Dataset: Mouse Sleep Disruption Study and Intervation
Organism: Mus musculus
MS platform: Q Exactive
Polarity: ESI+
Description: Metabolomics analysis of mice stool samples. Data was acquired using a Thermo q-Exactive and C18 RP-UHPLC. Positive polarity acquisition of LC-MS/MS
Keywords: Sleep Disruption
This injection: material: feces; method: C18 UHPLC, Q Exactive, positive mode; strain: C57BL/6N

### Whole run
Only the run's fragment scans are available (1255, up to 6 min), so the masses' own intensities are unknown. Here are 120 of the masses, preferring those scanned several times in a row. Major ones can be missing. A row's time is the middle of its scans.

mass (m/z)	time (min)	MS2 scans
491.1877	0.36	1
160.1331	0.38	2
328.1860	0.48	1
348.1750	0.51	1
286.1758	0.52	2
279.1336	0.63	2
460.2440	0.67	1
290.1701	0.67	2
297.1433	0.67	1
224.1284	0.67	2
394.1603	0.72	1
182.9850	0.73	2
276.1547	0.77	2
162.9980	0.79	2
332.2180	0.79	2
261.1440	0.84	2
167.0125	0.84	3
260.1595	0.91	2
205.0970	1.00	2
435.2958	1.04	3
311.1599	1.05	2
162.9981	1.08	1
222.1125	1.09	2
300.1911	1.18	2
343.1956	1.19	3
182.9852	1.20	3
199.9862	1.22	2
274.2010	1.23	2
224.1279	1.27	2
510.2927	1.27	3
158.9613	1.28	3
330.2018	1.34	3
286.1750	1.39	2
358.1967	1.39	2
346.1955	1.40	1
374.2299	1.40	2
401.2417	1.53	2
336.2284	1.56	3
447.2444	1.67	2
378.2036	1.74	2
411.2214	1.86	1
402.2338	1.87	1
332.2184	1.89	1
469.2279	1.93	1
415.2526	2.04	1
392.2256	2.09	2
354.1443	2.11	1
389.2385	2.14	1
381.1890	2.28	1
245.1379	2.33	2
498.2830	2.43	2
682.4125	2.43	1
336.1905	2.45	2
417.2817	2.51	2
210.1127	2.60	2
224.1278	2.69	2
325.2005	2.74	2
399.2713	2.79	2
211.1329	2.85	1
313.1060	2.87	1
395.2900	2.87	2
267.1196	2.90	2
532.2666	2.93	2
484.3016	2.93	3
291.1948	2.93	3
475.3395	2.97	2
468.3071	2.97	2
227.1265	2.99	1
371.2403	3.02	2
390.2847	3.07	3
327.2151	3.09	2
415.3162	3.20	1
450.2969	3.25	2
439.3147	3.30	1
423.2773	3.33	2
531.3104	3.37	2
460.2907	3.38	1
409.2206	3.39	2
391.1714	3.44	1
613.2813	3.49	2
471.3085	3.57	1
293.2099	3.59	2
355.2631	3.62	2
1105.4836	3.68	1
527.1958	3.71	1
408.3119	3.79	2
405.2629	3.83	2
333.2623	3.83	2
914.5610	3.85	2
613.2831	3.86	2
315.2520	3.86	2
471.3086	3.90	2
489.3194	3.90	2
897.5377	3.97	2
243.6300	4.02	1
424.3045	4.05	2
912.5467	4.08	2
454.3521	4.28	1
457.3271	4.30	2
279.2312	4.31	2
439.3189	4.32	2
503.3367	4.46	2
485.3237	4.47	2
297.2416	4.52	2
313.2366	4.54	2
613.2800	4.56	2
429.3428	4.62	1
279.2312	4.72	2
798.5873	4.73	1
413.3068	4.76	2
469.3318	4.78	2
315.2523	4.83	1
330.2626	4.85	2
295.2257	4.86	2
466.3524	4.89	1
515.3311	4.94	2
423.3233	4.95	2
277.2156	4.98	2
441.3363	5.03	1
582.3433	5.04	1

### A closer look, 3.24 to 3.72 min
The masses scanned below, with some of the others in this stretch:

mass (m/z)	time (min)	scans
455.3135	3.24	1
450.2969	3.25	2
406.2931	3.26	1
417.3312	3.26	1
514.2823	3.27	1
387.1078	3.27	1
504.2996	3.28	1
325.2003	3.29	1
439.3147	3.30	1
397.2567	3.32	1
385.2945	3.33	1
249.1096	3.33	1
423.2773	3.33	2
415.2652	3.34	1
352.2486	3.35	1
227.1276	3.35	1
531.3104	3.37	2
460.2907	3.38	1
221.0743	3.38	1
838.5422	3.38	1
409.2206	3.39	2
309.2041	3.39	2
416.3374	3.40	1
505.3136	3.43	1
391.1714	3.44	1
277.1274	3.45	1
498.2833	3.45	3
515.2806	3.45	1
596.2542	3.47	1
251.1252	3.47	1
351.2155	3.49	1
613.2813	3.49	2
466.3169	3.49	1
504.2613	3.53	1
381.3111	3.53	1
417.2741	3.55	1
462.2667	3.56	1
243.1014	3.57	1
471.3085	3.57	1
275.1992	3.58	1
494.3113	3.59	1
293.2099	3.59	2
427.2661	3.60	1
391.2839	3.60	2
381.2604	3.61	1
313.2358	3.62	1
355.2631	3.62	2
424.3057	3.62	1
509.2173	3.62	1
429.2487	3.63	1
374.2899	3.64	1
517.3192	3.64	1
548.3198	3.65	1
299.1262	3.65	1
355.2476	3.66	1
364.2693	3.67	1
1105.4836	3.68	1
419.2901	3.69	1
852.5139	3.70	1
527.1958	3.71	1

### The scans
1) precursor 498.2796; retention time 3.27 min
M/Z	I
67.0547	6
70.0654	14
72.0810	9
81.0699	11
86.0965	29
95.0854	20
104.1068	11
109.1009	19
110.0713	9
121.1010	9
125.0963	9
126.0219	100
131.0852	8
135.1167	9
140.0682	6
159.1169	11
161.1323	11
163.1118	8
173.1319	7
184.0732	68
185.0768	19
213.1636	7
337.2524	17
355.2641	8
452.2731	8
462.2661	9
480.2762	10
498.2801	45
Small ions: 173.1319 C13H17+, 161.1323 C12H17+, 159.1169 C12H15+, 135.1167 C10H15+, 131.0852 C10H11+, 125.0963 C8H13O+, 109.1009 C8H13+, 104.1068 C5H14NO+, 95.0854 C7H11+, 86.0965 C5H12N+, 81.0699 C6H9+, 72.0810 C4H10N+, 70.0654 C4H8N+, 67.0547 C5H7+. Candidate ion formulas, none certain: C24H40N3O8+, score 0.32; C26H45NO4PS+, score 0.10. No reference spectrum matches.

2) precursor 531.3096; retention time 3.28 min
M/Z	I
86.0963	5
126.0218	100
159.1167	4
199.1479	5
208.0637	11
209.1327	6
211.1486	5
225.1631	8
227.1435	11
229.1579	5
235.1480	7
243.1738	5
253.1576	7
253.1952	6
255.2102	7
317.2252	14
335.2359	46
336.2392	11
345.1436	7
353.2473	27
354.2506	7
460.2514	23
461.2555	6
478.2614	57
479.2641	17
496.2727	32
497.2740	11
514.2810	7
Ion formula probably C26H47N2O7S+. (p = 0.67). Class: Steroids and steroid derivatives.
Fragment ions:
- m/z 514.2810 C26H44NO7S+ (NH3 lost)
- m/z 496.2727 C26H42NO6S+ (H2O + NH3 lost)
- m/z 478.2614 C26H40NO5S+ (2 H2O + NH3 lost)
- m/z 460.2514 C26H38NO4S+
- m/z 255.2102 C19H27+
- m/z 253.1952 C19H25+
- m/z 243.1738 C17H23O+
- m/z 229.1579 C16H21O+
- m/z 227.1435 C16H19O+
- m/z 225.1631 C17H21+
- m/z 211.1486 C16H19+
- m/z 208.0637 C7H14NO4S+
- m/z 199.1479 C15H19+
- m/z 159.1167 C12H15+
- m/z 126.0218 C2H8NO3S+
- m/z 86.0963 C5H12N+
Possible structures for C26H43NO7S [M+NH4]+ (probability):
- CC(CCC(=O)NCCS(=O)(=O)O)C1CCC2C3C(=O)C(O)C4CC(O)CCC4(C)C3CCC12C (in silico) 0.14
- something else 0.86

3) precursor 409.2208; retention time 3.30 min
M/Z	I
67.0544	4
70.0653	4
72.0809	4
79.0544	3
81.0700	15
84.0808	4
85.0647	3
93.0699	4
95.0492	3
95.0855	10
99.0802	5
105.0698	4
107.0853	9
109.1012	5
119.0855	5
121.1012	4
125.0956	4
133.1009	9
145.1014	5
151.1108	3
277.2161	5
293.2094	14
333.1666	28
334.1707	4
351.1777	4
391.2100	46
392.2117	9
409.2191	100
Mass differences fit H2O to 391.2100. Small ions: 145.1014 C11H13+, 133.1009 C10H13+, 119.0855 C9H11+, 109.1012 C8H13+, 107.0853 C8H11+, 105.0698 C8H9+, 95.0855 C7H11+, 93.0699 C7H9+, 84.0808 C5H10N+, 81.0700 C6H9+, 79.0544 C6H7+, 72.0809 C4H10N+, 70.0653 C4H8N+, 67.0544 C5H7+. Candidate ion formulas, none certain: C20H34NaO7+, score 0.31; C21H30N4NaO3+, score 0.12. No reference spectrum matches.

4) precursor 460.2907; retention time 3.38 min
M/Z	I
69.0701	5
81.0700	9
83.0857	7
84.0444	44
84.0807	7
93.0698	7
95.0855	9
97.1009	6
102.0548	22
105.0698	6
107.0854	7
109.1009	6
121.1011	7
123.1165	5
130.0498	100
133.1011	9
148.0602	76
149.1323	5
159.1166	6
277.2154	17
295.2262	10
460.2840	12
Ion C23H42NO8+, likely [M+H]+ of C23H41NO8; structure open. (p = 0.94). Class: Carboxylic acids and derivatives.
Fragment ions:
- m/z 295.2262 C18H31O3+ (C5H11NO5 lost)
- m/z 277.2154 C18H29O2+ (C5H13NO6 lost)
- m/z 159.1166 C12H15+
- m/z 149.1323 C11H17+
- m/z 148.0602 C5H10NO4+
- m/z 133.1011 C10H13+
- m/z 130.0498 C5H8NO3+
- m/z 123.1165 C9H15+
- m/z 109.1009 C8H13+
- m/z 107.0854 C8H11+
- m/z 105.0698 C8H9+
- m/z 102.0548 C4H8NO2+
- m/z 97.1009 C7H13+
- m/z 95.0855 C7H11+
- m/z 93.0698 C7H9+
- m/z 84.0807 C5H10N+
- m/z 84.0444 C4H6NO+
- m/z 83.0857 C6H11+
- m/z 81.0700 C6H9+
- m/z 69.0701 C5H9+

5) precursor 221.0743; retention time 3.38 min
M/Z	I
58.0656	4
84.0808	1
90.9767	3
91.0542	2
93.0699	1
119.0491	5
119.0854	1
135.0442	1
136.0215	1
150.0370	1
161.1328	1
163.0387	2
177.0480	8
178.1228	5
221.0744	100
Ion formula probably C11H13N2OS+. The call may need more than this one scan. (p = 0.58).
Fragment ions:
- m/z 221.0744 precursor
- m/z 177.0480 C9H9N2S+ (C2H4O lost)
- m/z 150.0370 C8H8NS+ (C3H5NO lost)
- m/z 136.0215 C7H6NS+ (C4H7NO lost)
- m/z 119.0854 C9H11+ (C2H2N2OS lost)
- m/z 119.0491 C8H7O+ (C3H6N2S lost)
- m/z 93.0699 C7H9+ (C4H4N2OS lost)
- m/z 91.0542 C7H7+ (C4H6N2OS lost)
- m/z 84.0808 C5H10N+ (C6H3NOS lost)
- m/z 58.0656 C3H8N+ (C8H5NOS lost)
Possible structures for C11H12N2OS [M+H]+ (probability):
- 2-(4-Morpholinyl)benzothiazole, c1ccc2sc(N3CCOCC3)nc2c1 0.33
- something else 0.67

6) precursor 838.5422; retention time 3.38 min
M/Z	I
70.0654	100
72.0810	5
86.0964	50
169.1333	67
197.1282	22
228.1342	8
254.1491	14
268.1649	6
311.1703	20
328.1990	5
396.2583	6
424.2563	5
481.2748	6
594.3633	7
Small ions: 86.0964 C5H12N+, 70.0654 C4H8N+. Possible markers: 86.0964 (leucine or isoleucine immonium), 70.0654 (proline immonium). Formula: undetermined. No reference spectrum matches.

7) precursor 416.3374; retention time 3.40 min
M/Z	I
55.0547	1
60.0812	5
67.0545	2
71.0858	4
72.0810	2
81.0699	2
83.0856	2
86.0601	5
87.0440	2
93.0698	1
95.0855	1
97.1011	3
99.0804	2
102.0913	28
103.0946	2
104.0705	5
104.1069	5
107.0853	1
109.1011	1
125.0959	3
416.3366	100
Ion formula probably C23H46NO5+. (p = 0.85).
Fragment ions:
- m/z 416.3366 precursor
- m/z 125.0959 C8H13O+
- m/z 109.1011 C8H13+
- m/z 107.0853 C8H11+
- m/z 104.1069 C5H14NO+
- m/z 104.0705 C4H10NO2+
- m/z 102.0913 C5H12NO+
- m/z 99.0804 C6H11O+
- m/z 97.1011 C7H13+
- m/z 95.0855 C7H11+
- m/z 93.0698 C7H9+
- m/z 87.0440 C4H7O2+
- m/z 86.0601 C4H8NO+
- m/z 83.0856 C6H11+
- m/z 81.0699 C6H9+
- m/z 72.0810 C4H10N+
- m/z 71.0858 C5H11+
- m/z 67.0545 C5H7+
- m/z 60.0812 C3H10N+
- m/z 55.0547 C4H7+

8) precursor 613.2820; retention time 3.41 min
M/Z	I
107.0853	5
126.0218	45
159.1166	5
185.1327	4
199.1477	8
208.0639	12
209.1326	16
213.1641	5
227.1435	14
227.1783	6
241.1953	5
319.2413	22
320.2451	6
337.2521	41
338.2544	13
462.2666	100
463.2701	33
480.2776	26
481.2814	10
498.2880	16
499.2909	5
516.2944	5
[M+NH4]+ of C26H45NO10S2; a weak lead is 3-Sulfocholyltaurine, CC(CCC(=O)NCCS(=O)(=O)O)C1CCC2C3C(O)CC4CC(OS(=O)(=O)O)CCC4(C)C3CC(O)C12C or something close to it. (p = 0.52). Class: Steroids and steroid derivatives.
Fragment ions:
- m/z 480.2776 C22H42NO10+ (C4H7NS2 lost)
- m/z 462.2666 C22H40NO9+ (C4H9NOS2 lost)
- m/z 241.1953 C18H25+
- m/z 227.1783 C17H23+
- m/z 227.1435 C16H19O+
- m/z 213.1641 C16H21+
- m/z 208.0639 C7H14NO4S+
- m/z 199.1477 C15H19+
- m/z 185.1327 C14H17+
- m/z 159.1166 C12H15+
- m/z 126.0218 C2H8NO3S+
- m/z 107.0853 C8H11+
Possible structures for C26H45NO10S2 [M+NH4]+ (probability):
- 3-Sulfocholyltaurine, CC(CCC(=O)NCCS(=O)(=O)O)C1CCC2C3C(O)CC4CC(OS(=O)(=O)O)CCC4(C)C3CC(O)C12C 0.24
- CC(CCC(=O)NCCS(=O)(=O)O)C1CCC2C3C(OS(=O)(=O)O)CC4CC(O)CCC4(C)C3CC(O)C12C 0.14
- CC(CCC(=O)NCCS(=O)(=O)O)C1CCC2C3C(O)CC4CC(O)CCC4(C)C3CC(OS(=O)(=O)O)C12C (in silico) 0.03
- something else 0.59

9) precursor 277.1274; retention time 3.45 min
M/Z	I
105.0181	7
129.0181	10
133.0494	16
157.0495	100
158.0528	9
C12H20O7, seen as [M+H]+. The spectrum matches Triethyl citrate, O(CC)C(=O)CC(O)(CC(=O)OCC)C(=O)OCC (MSI level 2). Belongs to Carboxylic acids and derivatives.
Fragment ions:
- m/z 157.0495 C7H9O4+ (C5H12O3 lost)
- m/z 133.0494 C5H9O4+ (C7H12O3 lost)
- m/z 129.0181 C5H5O4+ (C7H16O3 lost)
- m/z 105.0181 C3H5O4+ (C9H16O3 lost)

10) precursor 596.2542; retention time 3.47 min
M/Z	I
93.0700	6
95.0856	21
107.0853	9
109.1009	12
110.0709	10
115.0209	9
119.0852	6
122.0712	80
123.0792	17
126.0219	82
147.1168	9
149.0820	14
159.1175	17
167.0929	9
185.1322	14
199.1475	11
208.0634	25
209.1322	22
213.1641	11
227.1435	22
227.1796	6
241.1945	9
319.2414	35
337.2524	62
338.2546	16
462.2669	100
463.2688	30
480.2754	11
Elutes with scan 8, and together they fit one molecule, C26H45NO10S2, as [M+NH4]+ there and [M+H]+ here. [M+H]+ of C26H45NO10S2; a weak lead is 3-Sulfocholyltaurine, CC(CCC(=O)NCCS(=O)(=O)O)C1CCC2C3C(O)CC4CC(OS(=O)(=O)O)CCC4(C)C3CC(O)C12C or something close to it. (p = 0.52). Class: Steroids and steroid derivatives.
Fragment ions:
- m/z 462.2669 C22H40NO9+ (C4H6OS2 lost)
- m/z 337.2524 C24H33O+
- m/z 319.2414 C24H31+
- m/z 241.1945 C18H25+
- m/z 227.1796 C17H23+
- m/z 227.1435 C16H19O+
- m/z 213.1641 C16H21+
- m/z 209.1322 C16H17+
- m/z 208.0634 C7H14NO4S+
- m/z 199.1475 C15H19+
- m/z 185.1322 C14H17+
- m/z 159.1175 C12H15+
- m/z 147.1168 C11H15+
- m/z 126.0219 C2H8NO3S+
- m/z 119.0852 C9H11+
- m/z 115.0209 C5H7OS+
- m/z 109.1009 C8H13+
- m/z 107.0853 C8H11+
- m/z 95.0856 C7H11+
- m/z 93.0700 C7H9+
Possible structures for C26H45NO10S2 [M+H]+ (probability):
- 3-Sulfocholyltaurine, CC(CCC(=O)NCCS(=O)(=O)O)C1CCC2C3C(O)CC4CC(OS(=O)(=O)O)CCC4(C)C3CC(O)C12C 0.22
- CC(CCC(=O)NCCS(=O)(=O)O)C1CCC2C3C(OS(=O)(=O)O)CC4CC(O)CCC4(C)C3CC(O)C12C 0.08
- CC(CCC(=O)NCCS(=O)(=O)O)C1CCC2C3C(OS(=O)(=O)O)C(O)C4CC(O)CCC4(C)C3CCC12C 0.03
- something else 0.67

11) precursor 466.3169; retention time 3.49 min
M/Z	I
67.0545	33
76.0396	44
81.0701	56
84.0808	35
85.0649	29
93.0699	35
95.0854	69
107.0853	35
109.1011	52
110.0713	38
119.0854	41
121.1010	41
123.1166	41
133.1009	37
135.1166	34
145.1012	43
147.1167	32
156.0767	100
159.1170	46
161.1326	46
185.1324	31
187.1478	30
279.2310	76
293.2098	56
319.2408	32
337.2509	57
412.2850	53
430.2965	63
Ion formula probably C26H44NO6+. (p = 0.79). Class: Steroids and steroid derivatives.
Fragment ions:
- m/z 430.2965 C26H40NO4+ (2 H2O lost)
- m/z 412.2850 C26H38NO3+ (3 H2O lost)
- m/z 337.2509 C24H33O+
- m/z 319.2408 C24H31+
- m/z 293.2098 C18H29O3+ (C8H15NO3 lost)
- m/z 279.2310 C18H31O2+ (C8H13NO4 lost)
- m/z 187.1478 C14H19+
- m/z 185.1324 C14H17+
- m/z 161.1326 C12H17+
- m/z 159.1170 C12H15+
- m/z 147.1167 C11H15+
- m/z 145.1012 C11H13+
- m/z 135.1166 C10H15+
- m/z 133.1009 C10H13+
- m/z 123.1166 C9H15+
- m/z 119.0854 C9H11+
- m/z 109.1011 C8H13+
- m/z 107.0853 C8H11+
- m/z 95.0854 C7H11+
- m/z 93.0699 C7H9+
- m/z 85.0649 C5H9O+
- m/z 84.0808 C5H10N+
- m/z 81.0701 C6H9+
- m/z 76.0396 C2H6NO2+
- m/z 67.0545 C5H7+

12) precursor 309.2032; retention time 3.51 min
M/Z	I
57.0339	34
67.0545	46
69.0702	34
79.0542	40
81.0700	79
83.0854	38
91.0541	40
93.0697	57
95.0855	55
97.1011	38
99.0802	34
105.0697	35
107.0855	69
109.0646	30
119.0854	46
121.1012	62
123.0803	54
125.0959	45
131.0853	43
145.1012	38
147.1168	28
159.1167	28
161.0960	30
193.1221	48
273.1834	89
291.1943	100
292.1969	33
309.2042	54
Composition C18H29O4+; not identified further. (p = 1.00).
Fragment ions:
- m/z 309.2042 precursor
- m/z 291.1943 C18H27O3+ (H2O lost)
- m/z 273.1834 C18H25O2+ (2 H2O lost)
- m/z 193.1221 C12H17O2+ (C6H12O2 lost)
- m/z 161.0960 C11H13O+ (C7H16O3 lost)
- m/z 159.1167 C12H15+ (C6H14O4 lost)
- m/z 147.1168 C11H15+ (C7H14O4 lost)
- m/z 145.1012 C11H13+ (C7H16O4 lost)
- m/z 131.0853 C10H11+ (C8H18O4 lost)
- m/z 125.0959 C8H13O+ (C10H16O3 lost)
- m/z 123.0803 C8H11O+ (C10H18O3 lost)
- m/z 119.0854 C9H11+ (C9H18O4 lost)
- m/z 109.0646 C7H9O+
- m/z 107.0855 C8H11+
- m/z 105.0697 C8H9+
- m/z 99.0802 C6H11O+
- m/z 97.1011 C7H13+
- m/z 95.0855 C7H11+
- m/z 93.0697 C7H9+
- m/z 91.0541 C7H7+
- m/z 83.0854 C6H11+
- m/z 81.0700 C6H9+
- m/z 79.0542 C6H7+
- m/z 69.0702 C5H9+
- m/z 67.0545 C5H7+
- m/z 57.0339 C3H5O+

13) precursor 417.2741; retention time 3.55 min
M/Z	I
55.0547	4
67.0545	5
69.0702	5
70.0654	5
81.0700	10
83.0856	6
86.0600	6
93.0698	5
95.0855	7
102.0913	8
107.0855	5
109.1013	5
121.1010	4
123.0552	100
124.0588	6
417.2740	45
Small ions: 95.0855 C7H11+, 86.0600 C4H8NO+, 83.0856 C6H11+, 81.0700 C6H9+, 69.0702 C5H9+. Candidate ion formulas, none certain: C24H37N2O4+, score 0.41. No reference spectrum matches.

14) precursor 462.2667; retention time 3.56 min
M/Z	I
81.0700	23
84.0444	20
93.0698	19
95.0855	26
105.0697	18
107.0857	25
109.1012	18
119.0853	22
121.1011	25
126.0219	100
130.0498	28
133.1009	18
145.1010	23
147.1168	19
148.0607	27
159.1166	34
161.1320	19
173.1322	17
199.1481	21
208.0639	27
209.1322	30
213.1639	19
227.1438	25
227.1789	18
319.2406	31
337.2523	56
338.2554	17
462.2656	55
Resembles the [M+H-2H2O]+ spectrum of (((7a,12b)-7,12-dihydroxy-24-oxocholan-24-yl)amino)ethanesulfonic acid (CC(CCC(=O)NCCS(=O)(=O)O)C1CCC2C3C(O)CC4CCCCC4(C)C3CC(O)C12C, m/z 464.2829); the precursor differs by -H2. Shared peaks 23, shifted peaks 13. That gives C26H40NO4S+. The scaffold is a hypothesis.
Fragment ions:
- m/z 462.2656 precursor
- m/z 337.2523 C24H33O+ (C2H7NO3S lost)
- m/z 319.2406 C24H31+
- m/z 227.1789 C17H23+
- m/z 227.1438 C16H19O+
- m/z 213.1639 C16H21+
- m/z 209.1322 C16H17+
- m/z 208.0639 C7H14NO4S+
- m/z 199.1481 C15H19+
- m/z 173.1322 C13H17+
- m/z 161.1320 C12H17+
- m/z 159.1166 C12H15+
- m/z 147.1168 C11H15+
- m/z 145.1010 C11H13+
- m/z 133.1009 C10H13+
- m/z 126.0219 C2H8NO3S+
- m/z 119.0853 C9H11+
- m/z 109.1012 C8H13+
- m/z 107.0857 C8H11+
- m/z 105.0697 C8H9+
- m/z 95.0855 C7H11+
- m/z 93.0698 C7H9+
- m/z 81.0700 C6H9+

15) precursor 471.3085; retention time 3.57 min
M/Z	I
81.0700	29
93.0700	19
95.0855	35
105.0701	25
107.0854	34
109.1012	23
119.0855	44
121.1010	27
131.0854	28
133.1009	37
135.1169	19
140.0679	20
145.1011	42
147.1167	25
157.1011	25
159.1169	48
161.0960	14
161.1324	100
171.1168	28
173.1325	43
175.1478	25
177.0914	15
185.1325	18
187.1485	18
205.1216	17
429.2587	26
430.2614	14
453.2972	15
Ion C29H43O5+, likely [M+H]+ of C29H42O5; structure open. (p = 0.86).
Fragment ions:
- m/z 453.2972 C29H41O4+ (H2O lost)
- m/z 205.1216 C13H17O2+
- m/z 187.1485 C14H19+
- m/z 185.1325 C14H17+
- m/z 177.0914 C11H13O2+
- m/z 175.1478 C13H19+
- m/z 173.1325 C13H17+
- m/z 171.1168 C13H15+
- m/z 161.1324 C12H17+
- m/z 161.0960 C11H13O+
- m/z 159.1169 C12H15+
- m/z 157.1011 C12H13+
- m/z 147.1167 C11H15+
- m/z 145.1011 C11H13+
- m/z 135.1169 C10H15+
- m/z 133.1009 C10H13+
- m/z 131.0854 C10H11+
- m/z 119.0855 C9H11+
- m/z 109.1012 C8H13+
- m/z 107.0854 C8H11+
- m/z 105.0701 C8H9+
- m/z 95.0855 C7H11+
- m/z 93.0700 C7H9+
- m/z 81.0700 C6H9+

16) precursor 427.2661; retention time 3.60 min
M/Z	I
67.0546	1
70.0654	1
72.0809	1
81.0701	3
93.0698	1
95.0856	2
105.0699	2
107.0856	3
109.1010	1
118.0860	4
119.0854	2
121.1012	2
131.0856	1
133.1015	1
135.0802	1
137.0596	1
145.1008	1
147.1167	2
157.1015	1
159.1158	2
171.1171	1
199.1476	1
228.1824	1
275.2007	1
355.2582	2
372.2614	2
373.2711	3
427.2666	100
Small ions: 171.1171 C13H15+, 157.1015 C12H13+, 147.1167 C11H15+, 145.1008 C11H13+, 133.1015 C10H13+, 131.0856 C10H11+, 119.0854 C9H11+, 118.0860 C5H12NO2+, 109.1010 C8H13+, 107.0856 C8H11+, 105.0699 C8H9+, 95.0856 C7H11+, 93.0698 C7H9+, 81.0701 C6H9+, 72.0809 C4H10N+, 70.0654 C4H8N+, 67.0546 C5H7+. Possible markers: 70.0654 (proline immonium). Formula: undetermined. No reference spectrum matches.

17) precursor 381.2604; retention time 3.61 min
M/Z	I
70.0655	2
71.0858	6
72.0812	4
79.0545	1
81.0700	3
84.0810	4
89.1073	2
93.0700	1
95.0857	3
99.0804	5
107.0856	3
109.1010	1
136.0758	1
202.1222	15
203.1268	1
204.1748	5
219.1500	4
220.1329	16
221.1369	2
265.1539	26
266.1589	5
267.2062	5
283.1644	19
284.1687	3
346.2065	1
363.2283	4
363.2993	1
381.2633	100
Small ions: 109.1010 C8H13+, 107.0856 C8H11+, 95.0857 C7H11+, 93.0700 C7H9+, 89.1073 C4H13N2+, 84.0810 C5H10N+, 81.0700 C6H9+, 72.0812 C4H10N+, 71.0858 C5H11+, 70.0655 C4H8N+. Possible markers: 84.0810 (lysine or pipecolate immonium). Formula: undetermined. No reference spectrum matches.

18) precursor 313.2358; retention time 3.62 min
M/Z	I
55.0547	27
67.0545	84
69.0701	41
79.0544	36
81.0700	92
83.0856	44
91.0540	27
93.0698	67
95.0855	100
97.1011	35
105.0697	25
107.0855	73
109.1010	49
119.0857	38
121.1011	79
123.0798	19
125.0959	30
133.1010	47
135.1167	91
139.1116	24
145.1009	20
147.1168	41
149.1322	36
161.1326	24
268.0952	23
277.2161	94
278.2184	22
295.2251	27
A weak lead: FA 18:1;O3, C18H34O5, [M+H-H2O]+. (p = 0.50).
Fragment ions:
- m/z 295.2251 C18H31O3+ (H2O lost)
- m/z 277.2161 C18H29O2+ (2 H2O lost)
- m/z 161.1326 C12H17+
- m/z 149.1322 C11H17+ (C7H16O4 lost)
- m/z 147.1168 C11H15+
- m/z 145.1009 C11H13+
- m/z 139.1116 C9H15O+ (C9H18O3 lost)
- m/z 135.1167 C10H15+ (C8H18O4 lost)
- m/z 133.1010 C10H13+
- m/z 125.0959 C8H13O+ (C10H20O3 lost)
- m/z 123.0798 C8H11O+ (C10H22O3 lost)
- m/z 119.0857 C9H11+
- m/z 109.1010 C8H13+
- m/z 107.0855 C8H11+
- m/z 105.0697 C8H9+
- m/z 97.1011 C7H13+
- m/z 95.0855 C7H11+
- m/z 93.0698 C7H9+
- m/z 91.0540 C7H7+
- m/z 83.0856 C6H11+
- m/z 81.0700 C6H9+
- m/z 79.0544 C6H7+
- m/z 69.0701 C5H9+
- m/z 67.0545 C5H7+
- m/z 55.0547 C4H7+

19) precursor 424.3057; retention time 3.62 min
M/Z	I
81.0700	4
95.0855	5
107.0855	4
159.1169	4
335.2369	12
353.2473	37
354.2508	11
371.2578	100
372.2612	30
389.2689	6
Likely 3-Dehydrocholic acid, CC(CCC(=O)O)C1CCC2C3C(O)CC4CC(=O)CCC4(C)C3CC(O)C12C or a close isomer (C24H38O5, [M+NH4]+). (p = 0.87). Class: Steroids and steroid derivatives.
Fragment ions:
- m/z 389.2689 C24H37O4+ (H2O + NH3 lost)
- m/z 371.2578 C24H35O3+ (2 H2O + NH3 lost)
- m/z 353.2473 C24H33O2+
- m/z 335.2369 C24H31O+
- m/z 159.1169 C12H15+
- m/z 107.0855 C8H11+
- m/z 95.0855 C7H11+
- m/z 81.0700 C6H9+
Possible structures for C24H38O5 [M+NH4]+ (probability):
- 3-Dehydrocholic acid, CC(CCC(=O)O)C1CCC2C3C(O)CC4CC(=O)CCC4(C)C3CC(O)C12C 0.39
- something else 0.61

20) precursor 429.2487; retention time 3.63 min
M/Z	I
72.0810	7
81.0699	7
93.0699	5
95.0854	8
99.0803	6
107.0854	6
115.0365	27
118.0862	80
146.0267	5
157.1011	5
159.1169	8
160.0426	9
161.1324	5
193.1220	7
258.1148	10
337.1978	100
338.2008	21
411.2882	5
Small ions: 161.1324 C12H17+, 159.1169 C12H15+, 118.0862 C5H12NO2+, 107.0854 C8H11+, 95.0854 C7H11+, 93.0699 C7H9+, 81.0699 C6H9+, 72.0810 C4H10N+. Formula: undetermined. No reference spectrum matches.

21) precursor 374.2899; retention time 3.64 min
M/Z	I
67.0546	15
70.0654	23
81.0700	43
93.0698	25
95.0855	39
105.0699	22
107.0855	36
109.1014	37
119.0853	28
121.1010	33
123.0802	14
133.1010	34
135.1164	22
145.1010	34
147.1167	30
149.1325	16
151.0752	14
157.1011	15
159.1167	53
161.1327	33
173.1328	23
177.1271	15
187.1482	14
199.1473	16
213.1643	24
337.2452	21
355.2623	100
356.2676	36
Ion formula probably C20H40NO5+. This scan alone may not settle the call. (p = 0.78).
Fragment ions:
- m/z 199.1473 C15H19+
- m/z 187.1482 C14H19+
- m/z 177.1271 C12H17O+
- m/z 173.1328 C13H17+
- m/z 161.1327 C12H17+
- m/z 159.1167 C12H15+
- m/z 157.1011 C12H13+
- m/z 151.0752 C9H11O2+
- m/z 149.1325 C11H17+
- m/z 147.1167 C11H15+
- m/z 145.1010 C11H13+
- m/z 135.1164 C10H15+
- m/z 133.1010 C10H13+
- m/z 123.0802 C8H11O+
- m/z 119.0853 C9H11+
- m/z 109.1014 C8H13+
- m/z 107.0855 C8H11+
- m/z 105.0699 C8H9+
- m/z 95.0855 C7H11+
- m/z 93.0698 C7H9+
- m/z 81.0700 C6H9+
- m/z 67.0546 C5H7+

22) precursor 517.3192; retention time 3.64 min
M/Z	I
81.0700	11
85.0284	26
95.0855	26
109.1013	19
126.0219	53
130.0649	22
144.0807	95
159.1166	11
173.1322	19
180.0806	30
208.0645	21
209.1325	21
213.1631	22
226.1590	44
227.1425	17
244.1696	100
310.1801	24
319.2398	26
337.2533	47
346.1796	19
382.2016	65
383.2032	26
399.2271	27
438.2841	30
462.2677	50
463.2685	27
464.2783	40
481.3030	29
Small ions: 173.1322 C13H17+, 159.1166 C12H15+, 144.0807 C10H10N+, 130.0649 C9H8N+, 109.1013 C8H13+, 95.0855 C7H11+, 85.0284 C4H5O2+, 81.0700 C6H9+. Possible markers: 130.0649 (indole methylene). Formula: undetermined. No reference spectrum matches.

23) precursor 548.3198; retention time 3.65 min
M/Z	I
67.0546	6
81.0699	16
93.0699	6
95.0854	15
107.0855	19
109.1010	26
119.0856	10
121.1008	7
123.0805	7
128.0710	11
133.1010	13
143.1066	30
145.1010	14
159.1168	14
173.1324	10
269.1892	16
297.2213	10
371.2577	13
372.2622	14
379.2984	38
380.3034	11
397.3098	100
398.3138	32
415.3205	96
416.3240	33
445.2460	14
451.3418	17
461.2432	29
Composition C27H50NO8S+; not identified further.

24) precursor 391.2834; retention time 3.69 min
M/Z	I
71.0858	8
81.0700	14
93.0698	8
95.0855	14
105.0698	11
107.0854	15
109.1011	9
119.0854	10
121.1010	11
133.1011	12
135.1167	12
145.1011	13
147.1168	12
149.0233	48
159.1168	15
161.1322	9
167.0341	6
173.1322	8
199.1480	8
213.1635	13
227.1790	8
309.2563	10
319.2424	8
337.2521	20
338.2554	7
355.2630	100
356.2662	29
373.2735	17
Likely 12-Ketolithocholic acid, CC(CCC(=O)O)C1CCC2C3CCC4CC(O)CCC4(C)C3CC(=O)C12C or a close isomer (C24H38O4, [M+H]+). (p = 0.73). Class: Steroids and steroid derivatives.
Fragment ions:
- m/z 373.2735 C24H37O3+ (H2O lost)
- m/z 355.2630 C24H35O2+ (2 H2O lost)
- m/z 337.2521 C24H33O+ (3 H2O lost)
- m/z 319.2424 C24H31+
- m/z 309.2563 C23H33+
- m/z 227.1790 C17H23+ (C7H16O4 lost)
- m/z 213.1635 C16H21+ (C8H18O4 lost)
- m/z 199.1480 C15H19+ (C9H20O4 lost)
- m/z 173.1322 C13H17+
- m/z 167.0341 C8H7O4+
- m/z 161.1322 C12H17+
- m/z 159.1168 C12H15+
- m/z 149.0233 C8H5O3+
- m/z 147.1168 C11H15+
- m/z 145.1011 C11H13+
- m/z 135.1167 C10H15+
- m/z 133.1011 C10H13+
- m/z 119.0854 C9H11+
- m/z 109.1011 C8H13+
- m/z 107.0854 C8H11+
- m/z 105.0698 C8H9+
- m/z 95.0855 C7H11+
- m/z 93.0698 C7H9+
- m/z 81.0700 C6H9+
- m/z 71.0858 C5H11+
Possible structures for C24H38O4 [M+H]+ (probability):
- 12-Ketolithocholic acid, CC(CCC(=O)O)C1CCC2C3CCC4CC(O)CCC4(C)C3CC(=O)C12C 0.28
- 3beta-Hydroxy-11-oxo-5beta-cholan-24-oic Acid, CC(CCC(=O)O)C1CCC2C3CCC4CC(O)CCC4(C)C3C(=O)CC12C 0.12
- 3alpha,7beta-Dihydroxy-5beta-chol-22-en-24-oic Acid, CC(C=CC(=O)O)C1CCC2C3C(O)CC4CC(O)CCC4(C)C3CCC12C 0.06
- 7beta-Hydroxy-12-oxo-5beta-cholan-24-oic Acid, CC(CCC(=O)O)C1CCC2C3C(O)CC4CCCCC4(C)C3CC(=O)C12C 0.05
- something else 0.49

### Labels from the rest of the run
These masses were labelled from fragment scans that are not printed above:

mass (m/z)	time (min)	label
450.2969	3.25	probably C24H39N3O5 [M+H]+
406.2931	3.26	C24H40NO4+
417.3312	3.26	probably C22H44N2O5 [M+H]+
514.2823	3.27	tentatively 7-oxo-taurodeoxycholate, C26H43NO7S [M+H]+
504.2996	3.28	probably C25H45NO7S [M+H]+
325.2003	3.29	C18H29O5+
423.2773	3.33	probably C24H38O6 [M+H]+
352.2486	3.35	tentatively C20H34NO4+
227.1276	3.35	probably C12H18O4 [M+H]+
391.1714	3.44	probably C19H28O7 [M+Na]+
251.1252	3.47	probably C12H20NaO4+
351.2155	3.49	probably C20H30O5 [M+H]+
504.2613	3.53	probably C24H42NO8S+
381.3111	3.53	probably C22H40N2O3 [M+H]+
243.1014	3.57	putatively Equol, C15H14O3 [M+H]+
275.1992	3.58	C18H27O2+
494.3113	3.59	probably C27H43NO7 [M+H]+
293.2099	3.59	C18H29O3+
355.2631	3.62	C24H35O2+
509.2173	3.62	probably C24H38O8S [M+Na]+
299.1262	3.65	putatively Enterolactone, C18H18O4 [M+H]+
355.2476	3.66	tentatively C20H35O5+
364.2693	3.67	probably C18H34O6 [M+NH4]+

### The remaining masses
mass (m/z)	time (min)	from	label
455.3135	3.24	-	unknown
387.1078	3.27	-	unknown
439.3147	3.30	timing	probably [M+Na]+ of the molecule that gives 417.3312 (C22H44N2O5)
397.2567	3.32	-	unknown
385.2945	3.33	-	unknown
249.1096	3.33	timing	probably [M+Na]+ of the molecule that gives 227.1276 (C12H18O4)
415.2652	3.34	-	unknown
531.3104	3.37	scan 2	tentatively C26H47N2O7S+
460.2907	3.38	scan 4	probably C23H41NO8 [M+H]+
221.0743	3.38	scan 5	tentatively C11H13N2OS+
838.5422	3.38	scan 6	unknown
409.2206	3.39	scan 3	unknown
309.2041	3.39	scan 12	C18H29O4+
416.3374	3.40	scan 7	tentatively C23H46NO5+
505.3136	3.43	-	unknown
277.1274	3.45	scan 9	putatively Triethyl citrate, C12H20O7 [M+H]+, usually a lab contaminant
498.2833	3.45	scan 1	unknown
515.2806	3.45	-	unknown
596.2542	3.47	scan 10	tentatively 3-Sulfocholyltaurine or an isomer, C26H45NO10S2 [M+H]+
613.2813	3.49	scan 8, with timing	probably [M+NH4]+ of the molecule that gives 596.2542 (tentatively 3-Sulfocholyltaurine or an isomer)
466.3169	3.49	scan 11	tentatively C26H44NO6+
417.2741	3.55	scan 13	unknown
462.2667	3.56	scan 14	C26H40NO4S+
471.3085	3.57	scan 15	probably C29H42O5 [M+H]+
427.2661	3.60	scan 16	unknown
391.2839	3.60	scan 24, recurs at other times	likely 12-Ketolithocholic acid or an isomer, C24H38O4 [M+H]+ (perhaps background, or a peak's tail)
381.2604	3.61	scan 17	unknown
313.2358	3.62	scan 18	tentatively FA 18:1;O3, C18H34O5 [M+H-H2O]+
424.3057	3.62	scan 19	likely 3-Dehydrocholic acid or an isomer, C24H38O5 [M+NH4]+
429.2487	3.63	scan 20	unknown
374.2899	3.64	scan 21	tentatively C20H40NO5+
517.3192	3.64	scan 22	unknown
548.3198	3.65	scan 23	probably C27H50NO8S+
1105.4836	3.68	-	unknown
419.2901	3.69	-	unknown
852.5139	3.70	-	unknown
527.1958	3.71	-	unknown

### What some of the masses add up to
- At 3.26 min, 2 masses probably come from one molecule, C22H44N2O5: 417.3312 [M+H]+ and 439.3147 [M+Na]+.
- At 3.35 min, 2 masses probably come from one molecule, C12H18O4: 227.1276 [M+H]+ and 249.1096 [M+Na]+.
- At 3.47 min, 2 masses probably come from one molecule, tentatively 3-Sulfocholyltaurine or an isomer (C26H45NO10S2): 596.2542 [M+H]+ and 613.2813 [M+NH4]+.